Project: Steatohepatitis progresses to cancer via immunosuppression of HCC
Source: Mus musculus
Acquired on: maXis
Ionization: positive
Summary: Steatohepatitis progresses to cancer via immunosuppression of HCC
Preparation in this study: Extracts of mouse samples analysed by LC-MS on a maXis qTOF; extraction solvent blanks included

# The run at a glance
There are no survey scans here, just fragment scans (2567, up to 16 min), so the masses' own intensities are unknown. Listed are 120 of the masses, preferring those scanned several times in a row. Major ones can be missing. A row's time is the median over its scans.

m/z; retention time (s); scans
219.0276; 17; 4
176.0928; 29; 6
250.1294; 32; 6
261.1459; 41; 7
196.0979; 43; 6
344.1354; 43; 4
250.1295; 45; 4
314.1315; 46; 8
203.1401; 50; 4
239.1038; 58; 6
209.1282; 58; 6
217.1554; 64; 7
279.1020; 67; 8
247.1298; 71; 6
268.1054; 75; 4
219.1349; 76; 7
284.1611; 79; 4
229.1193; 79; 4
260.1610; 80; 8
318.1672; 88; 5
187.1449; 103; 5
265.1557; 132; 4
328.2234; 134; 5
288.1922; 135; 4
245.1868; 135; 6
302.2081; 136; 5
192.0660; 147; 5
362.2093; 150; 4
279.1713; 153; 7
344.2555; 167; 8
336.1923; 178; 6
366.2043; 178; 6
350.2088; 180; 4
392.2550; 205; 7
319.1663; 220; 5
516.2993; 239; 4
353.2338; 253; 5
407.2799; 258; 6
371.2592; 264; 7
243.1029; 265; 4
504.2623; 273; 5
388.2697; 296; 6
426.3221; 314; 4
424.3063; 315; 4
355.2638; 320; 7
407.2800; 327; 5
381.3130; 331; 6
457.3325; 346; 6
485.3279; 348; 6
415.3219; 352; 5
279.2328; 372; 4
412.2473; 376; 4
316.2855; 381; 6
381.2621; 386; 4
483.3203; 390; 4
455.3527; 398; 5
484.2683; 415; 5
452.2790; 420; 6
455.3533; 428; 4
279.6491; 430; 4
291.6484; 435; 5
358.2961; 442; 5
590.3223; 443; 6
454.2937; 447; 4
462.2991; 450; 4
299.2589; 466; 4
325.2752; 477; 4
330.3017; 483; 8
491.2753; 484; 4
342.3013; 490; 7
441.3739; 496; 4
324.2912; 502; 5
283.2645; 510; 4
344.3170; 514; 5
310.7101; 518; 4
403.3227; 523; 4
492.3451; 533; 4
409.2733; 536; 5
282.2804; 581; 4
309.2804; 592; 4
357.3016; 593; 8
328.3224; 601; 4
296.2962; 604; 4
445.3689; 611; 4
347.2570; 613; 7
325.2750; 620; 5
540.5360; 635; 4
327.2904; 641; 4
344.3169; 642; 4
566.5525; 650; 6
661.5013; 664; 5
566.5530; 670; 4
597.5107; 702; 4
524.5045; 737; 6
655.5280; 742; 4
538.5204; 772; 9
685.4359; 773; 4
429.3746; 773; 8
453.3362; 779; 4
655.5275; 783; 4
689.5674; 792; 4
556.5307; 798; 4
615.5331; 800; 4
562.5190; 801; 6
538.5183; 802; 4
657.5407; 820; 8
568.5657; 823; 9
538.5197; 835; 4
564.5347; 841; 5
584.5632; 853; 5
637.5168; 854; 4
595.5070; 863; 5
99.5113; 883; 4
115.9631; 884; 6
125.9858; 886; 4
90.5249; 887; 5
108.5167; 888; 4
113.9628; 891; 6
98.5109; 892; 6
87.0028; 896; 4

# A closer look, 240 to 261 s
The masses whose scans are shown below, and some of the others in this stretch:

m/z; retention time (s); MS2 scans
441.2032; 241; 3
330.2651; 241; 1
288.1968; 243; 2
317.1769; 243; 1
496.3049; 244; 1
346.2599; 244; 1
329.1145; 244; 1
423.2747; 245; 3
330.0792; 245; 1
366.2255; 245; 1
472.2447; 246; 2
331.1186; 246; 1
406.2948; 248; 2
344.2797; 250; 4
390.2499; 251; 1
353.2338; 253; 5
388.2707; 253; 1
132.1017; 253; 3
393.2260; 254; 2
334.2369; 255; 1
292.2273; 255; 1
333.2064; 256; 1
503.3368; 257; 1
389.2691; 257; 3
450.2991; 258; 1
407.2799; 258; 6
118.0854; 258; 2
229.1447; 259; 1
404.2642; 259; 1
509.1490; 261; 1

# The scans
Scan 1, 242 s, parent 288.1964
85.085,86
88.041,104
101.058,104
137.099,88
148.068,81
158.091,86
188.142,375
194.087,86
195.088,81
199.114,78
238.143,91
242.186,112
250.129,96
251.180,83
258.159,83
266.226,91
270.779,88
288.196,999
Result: Ion formula probably C18H26NO2+.

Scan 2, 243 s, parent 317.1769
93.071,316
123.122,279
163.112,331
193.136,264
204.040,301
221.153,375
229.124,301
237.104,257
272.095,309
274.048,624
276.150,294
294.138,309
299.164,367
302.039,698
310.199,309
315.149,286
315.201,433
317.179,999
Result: Ion formula probably C19H25O4+. This scan alone may not settle the call.

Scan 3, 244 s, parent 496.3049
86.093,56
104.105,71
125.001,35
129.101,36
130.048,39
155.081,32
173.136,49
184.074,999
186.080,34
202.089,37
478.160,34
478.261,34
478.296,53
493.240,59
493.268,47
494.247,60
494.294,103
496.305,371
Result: Likely formula C23H46NO8P ([M+H]+, ion C23H47NO8P+). (p = 0.86). Likely class: Glycerophospholipids.
Peaks:
  m/z 184.074 C5H15NO4P+
  m/z 478.296 C23H45NO7P+ (loss of H2O)
  m/z 496.305 precursor

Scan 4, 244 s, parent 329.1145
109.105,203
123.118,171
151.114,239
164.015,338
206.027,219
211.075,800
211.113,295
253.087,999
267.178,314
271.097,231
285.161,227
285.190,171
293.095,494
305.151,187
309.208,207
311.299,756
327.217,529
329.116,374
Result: Ion formula probably C17H17N2O5+. The call may need more than this one scan.

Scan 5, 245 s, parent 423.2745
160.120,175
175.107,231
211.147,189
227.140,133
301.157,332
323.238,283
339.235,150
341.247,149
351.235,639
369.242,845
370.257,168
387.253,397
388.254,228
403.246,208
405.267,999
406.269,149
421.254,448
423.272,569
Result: The ion is C24H39O6+. This scan alone may not settle the call.

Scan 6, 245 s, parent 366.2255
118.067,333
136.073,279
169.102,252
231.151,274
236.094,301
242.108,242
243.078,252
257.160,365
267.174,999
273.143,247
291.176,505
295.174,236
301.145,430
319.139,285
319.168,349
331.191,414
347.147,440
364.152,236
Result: The ion is C20H32NO5+. This scan alone may not settle the call. Much of the strong signal is not assigned to this ion.

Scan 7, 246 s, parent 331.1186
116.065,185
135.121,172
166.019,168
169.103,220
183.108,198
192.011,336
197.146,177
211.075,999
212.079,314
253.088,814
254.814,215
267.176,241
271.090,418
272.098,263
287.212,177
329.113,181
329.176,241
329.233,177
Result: Ion formula probably C18H19O6+. Much of the strong signal is not assigned to this ion.

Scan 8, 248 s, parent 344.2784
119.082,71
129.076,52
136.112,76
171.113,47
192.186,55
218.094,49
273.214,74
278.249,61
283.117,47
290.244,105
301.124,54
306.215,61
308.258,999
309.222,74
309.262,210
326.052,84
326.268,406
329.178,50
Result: Ion formula probably C19H38NO4+. (p = 0.72).
Peaks:
  m/z 136.112 C9H14N+
  m/z 278.249 C18H32NO+
  m/z 308.258 C19H34NO2+ (loss of 2 H2O)
  m/z 326.268 C19H36NO3+ (loss of H2O)

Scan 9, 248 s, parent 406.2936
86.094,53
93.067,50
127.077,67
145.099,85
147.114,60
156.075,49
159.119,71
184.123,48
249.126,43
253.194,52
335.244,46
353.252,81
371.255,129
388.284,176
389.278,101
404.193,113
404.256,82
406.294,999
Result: The ion is C24H40NO4+. This scan alone may not settle the call.

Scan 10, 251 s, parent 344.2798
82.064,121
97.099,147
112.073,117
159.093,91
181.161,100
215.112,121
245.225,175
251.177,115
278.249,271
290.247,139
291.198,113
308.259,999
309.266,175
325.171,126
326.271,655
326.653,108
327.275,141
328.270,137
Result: The ion is C19H38NO4+. (p = 0.98).
Peaks:
  m/z 245.225 C18H29+
  m/z 278.249 C18H32NO+
  m/z 290.247 C19H32NO+ (loss of 3 H2O)
  m/z 308.259 C19H34NO2+ (loss of 2 H2O)
  m/z 326.271 C19H36NO3+ (loss of H2O)

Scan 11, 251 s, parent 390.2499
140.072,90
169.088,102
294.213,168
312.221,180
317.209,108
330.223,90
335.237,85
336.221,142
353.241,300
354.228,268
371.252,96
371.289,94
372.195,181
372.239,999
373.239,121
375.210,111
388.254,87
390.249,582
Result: Ion formula probably C19H36NO7+. (p = 0.75).
Peaks:
  m/z 354.228 C19H32NO5+ (loss of 2 H2O)
  m/z 372.239 C19H34NO6+ (loss of H2O)
  m/z 390.249 precursor

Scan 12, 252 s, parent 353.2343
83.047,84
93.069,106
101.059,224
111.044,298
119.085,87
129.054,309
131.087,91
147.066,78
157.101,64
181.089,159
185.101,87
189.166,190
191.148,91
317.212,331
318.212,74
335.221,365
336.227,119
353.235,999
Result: The ion is C20H33O5+. (p = 1.00).
Peaks:
  m/z 93.069 C7H9+
  m/z 101.059 C5H9O2+
  m/z 111.044 C6H7O2+
  m/z 119.085 C9H11+
  m/z 129.054 C6H9O3+
  m/z 147.066 C6H11O4+
  m/z 157.101 C12H13+
  m/z 317.212 C20H29O3+ (loss of 2 H2O)
  m/z 335.221 C20H31O4+ (loss of H2O)
  m/z 353.235 precursor

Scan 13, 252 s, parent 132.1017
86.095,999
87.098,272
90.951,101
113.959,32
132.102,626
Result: Likely formula C6H13NO2 ([M+H]+, ion C6H14NO2+). (p = 0.97). Likely class: Carboxylic acids and derivatives.
Peaks:
  m/z 86.095 C5H12N+ (loss of CH2O2)
  m/z 132.102 precursor
Candidates for C6H13NO2 [M+H]+, with the chance of each:
  Leucine, CC(C)CC(N)C(=O)O, p=0.30
  something else, p=0.70

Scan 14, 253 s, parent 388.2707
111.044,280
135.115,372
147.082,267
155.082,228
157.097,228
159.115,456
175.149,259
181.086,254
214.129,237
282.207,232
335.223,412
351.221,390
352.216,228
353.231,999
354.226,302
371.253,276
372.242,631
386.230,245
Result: Ion formula probably C20H38NO6+. Much of the strong signal is not assigned to this ion.

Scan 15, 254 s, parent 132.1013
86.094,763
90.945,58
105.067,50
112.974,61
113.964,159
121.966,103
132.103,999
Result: Ion formula probably C6H14NO2+. This scan alone may not settle the call.

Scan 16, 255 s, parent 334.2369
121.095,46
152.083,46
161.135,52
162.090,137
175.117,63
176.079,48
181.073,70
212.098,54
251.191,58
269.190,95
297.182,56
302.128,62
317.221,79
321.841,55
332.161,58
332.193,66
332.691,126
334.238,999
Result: Ion formula probably C20H32NO3+. This scan alone may not settle the call.

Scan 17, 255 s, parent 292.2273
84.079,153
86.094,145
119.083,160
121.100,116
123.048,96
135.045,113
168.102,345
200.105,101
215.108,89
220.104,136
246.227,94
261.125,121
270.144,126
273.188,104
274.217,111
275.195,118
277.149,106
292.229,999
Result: The ion is C18H30NO2+.

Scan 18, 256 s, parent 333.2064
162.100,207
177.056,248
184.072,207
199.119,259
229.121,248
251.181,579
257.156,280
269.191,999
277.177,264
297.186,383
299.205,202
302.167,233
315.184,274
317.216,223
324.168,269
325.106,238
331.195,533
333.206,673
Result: Likely formula C20H28O4 ([M+H]+, ion C20H29O4+). Much of the strong signal is not assigned to this ion.

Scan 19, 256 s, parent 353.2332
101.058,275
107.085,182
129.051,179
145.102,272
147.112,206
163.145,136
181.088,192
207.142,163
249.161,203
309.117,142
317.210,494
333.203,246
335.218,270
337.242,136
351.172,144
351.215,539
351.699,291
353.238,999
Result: Losses from the precursor: 2 H2O to 317.210. By mass alone: 147.112 C6H15N2O2+, 145.102 C11H13+.

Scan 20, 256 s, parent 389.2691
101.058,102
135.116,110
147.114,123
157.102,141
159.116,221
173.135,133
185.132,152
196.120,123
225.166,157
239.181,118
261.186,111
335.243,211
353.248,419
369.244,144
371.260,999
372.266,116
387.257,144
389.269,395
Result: The ion is C24H37O4+. (p = 0.95). Likely class: Steroids and steroid derivatives.
Peaks:
  m/z 101.058 C5H9O2+
  m/z 135.116 C10H15+
  m/z 157.102 C12H13+
  m/z 159.116 C12H15+
  m/z 185.132 C14H17+
  m/z 239.181 C18H23+
  m/z 261.186 C17H25O2+
  m/z 353.248 C24H33O2+ (loss of 2 H2O)
  m/z 371.260 C24H35O3+ (loss of H2O)
  m/z 389.269 precursor

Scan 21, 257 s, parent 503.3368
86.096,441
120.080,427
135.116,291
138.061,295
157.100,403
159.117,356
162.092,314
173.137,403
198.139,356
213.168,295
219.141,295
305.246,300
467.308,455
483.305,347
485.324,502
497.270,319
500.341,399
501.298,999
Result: Losses from the precursor: H2O to 485.324. By mass alone: 159.117 C12H15+, 135.116 C10H15+, 86.096 C5H12N+. Often a marker: 86.096 (leucine or isoleucine immonium); isomers are possible.

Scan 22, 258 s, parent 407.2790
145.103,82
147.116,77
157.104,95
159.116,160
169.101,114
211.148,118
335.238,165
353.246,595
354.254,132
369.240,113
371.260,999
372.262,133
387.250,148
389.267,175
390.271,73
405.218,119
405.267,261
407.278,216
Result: The ion is C24H39O5+. (p = 1.00). Likely class: Steroids and steroid derivatives.
Peaks:
  m/z 147.116 C11H15+
  m/z 159.116 C12H15+
  m/z 169.101 C13H13+
  m/z 211.148 C16H19+
  m/z 335.238 C24H31O+
  m/z 353.246 C24H33O2+ (loss of 3 H2O)
  m/z 371.260 C24H35O3+ (loss of 2 H2O)
  m/z 389.267 C24H37O4+ (loss of H2O)
  m/z 407.278 precursor

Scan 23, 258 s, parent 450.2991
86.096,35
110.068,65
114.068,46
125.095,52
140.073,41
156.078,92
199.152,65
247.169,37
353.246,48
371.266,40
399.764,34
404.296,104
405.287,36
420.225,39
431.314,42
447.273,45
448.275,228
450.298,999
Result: Ion formula probably C24H40N3O5+. This scan alone may not settle the call.

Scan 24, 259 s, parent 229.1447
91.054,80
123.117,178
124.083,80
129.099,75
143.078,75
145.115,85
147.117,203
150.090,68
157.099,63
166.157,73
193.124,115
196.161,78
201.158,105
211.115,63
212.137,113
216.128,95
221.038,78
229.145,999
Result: The ion is C12H21O4+. This scan alone may not settle the call.

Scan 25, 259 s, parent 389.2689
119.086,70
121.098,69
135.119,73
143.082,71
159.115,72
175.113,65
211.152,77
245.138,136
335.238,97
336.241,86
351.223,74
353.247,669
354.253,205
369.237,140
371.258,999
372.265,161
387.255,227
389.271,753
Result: Likely formula C24H36O4 ([M+H]+, ion C24H37O4+). (p = 0.78). Likely class: Steroids and steroid derivatives.
Peaks:
  m/z 119.086 C9H11+
  m/z 159.115 C12H15+
  m/z 175.113 C12H15O+
  m/z 335.238 C24H31O+ (loss of 3 H2O)
  m/z 353.247 C24H33O2+ (loss of 2 H2O)
  m/z 371.258 C24H35O3+ (loss of H2O)
  m/z 389.271 precursor
Candidates for C24H36O4 [M+H]+, with the chance of each:
  3,12-Diketocholanic acid, CC(CCC(=O)O)C1CCC2C3CCC4CC(=O)CCC4(C)C3CC(=O)C12C, p=0.09
  3beta-Hydroxy-11-oxo-5beta-chol-8-en-24-oic Acid, CC(CCC(=O)O)C1CCC2C3=C(C(=O)CC21C)C1(C)CCC(O)CC1CC3, p=0.07
  7alpha-hydroxy-3-oxochol-4-en-24-oate, CC(CCC(=O)O)C1CCC2C3C(O)CC4=CC(=O)CCC4(C)C3CCC12C, p=0.03
  something else, p=0.81

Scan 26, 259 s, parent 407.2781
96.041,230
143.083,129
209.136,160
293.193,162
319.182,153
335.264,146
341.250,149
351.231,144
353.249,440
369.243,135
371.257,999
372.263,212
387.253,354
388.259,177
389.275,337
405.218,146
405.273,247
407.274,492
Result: Losses from the precursor: 2 H2O to 371.257. Candidate ion formulas, none certain: C24H39O5+, score 0.14.

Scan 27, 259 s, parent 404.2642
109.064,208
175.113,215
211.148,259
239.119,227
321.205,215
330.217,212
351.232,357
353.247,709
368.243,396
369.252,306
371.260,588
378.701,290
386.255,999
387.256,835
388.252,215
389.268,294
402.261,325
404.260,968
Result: Losses from the precursor: 2 H2O to 368.243.

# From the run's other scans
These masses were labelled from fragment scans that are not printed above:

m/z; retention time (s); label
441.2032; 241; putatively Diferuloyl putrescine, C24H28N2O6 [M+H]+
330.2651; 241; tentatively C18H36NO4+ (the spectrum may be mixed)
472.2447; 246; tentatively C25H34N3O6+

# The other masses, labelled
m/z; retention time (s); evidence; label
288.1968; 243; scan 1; tentatively C18H26NO2+
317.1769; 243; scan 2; tentatively C19H25O4+
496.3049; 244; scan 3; probably C23H46NO8P [M+H]+
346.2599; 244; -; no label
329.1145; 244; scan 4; tentatively C17H17N2O5+
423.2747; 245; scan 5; probably C24H39O6+
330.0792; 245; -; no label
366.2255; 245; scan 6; probably C20H32NO5+ (the spectrum may be mixed)
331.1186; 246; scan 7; tentatively C18H19O6+ (the spectrum may be mixed)
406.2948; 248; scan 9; probably C24H40NO4+
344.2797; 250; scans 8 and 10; tentatively C19H38NO4+
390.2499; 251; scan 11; tentatively C19H36NO7+
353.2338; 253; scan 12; C20H33O5+
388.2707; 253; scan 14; tentatively C20H38NO6+ (the spectrum may be mixed)
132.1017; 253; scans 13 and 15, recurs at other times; probably C6H13NO2 [M+H]+ (perhaps background, or a peak's tail)
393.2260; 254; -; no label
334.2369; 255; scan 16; tentatively C20H32NO3+
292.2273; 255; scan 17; probably C18H30NO2+
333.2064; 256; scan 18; probably C20H28O4 [M+H]+ (the spectrum may be mixed)
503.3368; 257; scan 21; no label
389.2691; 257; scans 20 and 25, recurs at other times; probably C24H36O4 [M+H]+ (perhaps background, or a peak's tail)
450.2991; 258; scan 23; tentatively C24H40N3O5+
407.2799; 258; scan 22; C24H39O5+
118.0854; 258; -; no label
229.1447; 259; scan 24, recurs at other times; probably C12H21O4+ (perhaps background, or a peak's tail)
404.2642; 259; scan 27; no label
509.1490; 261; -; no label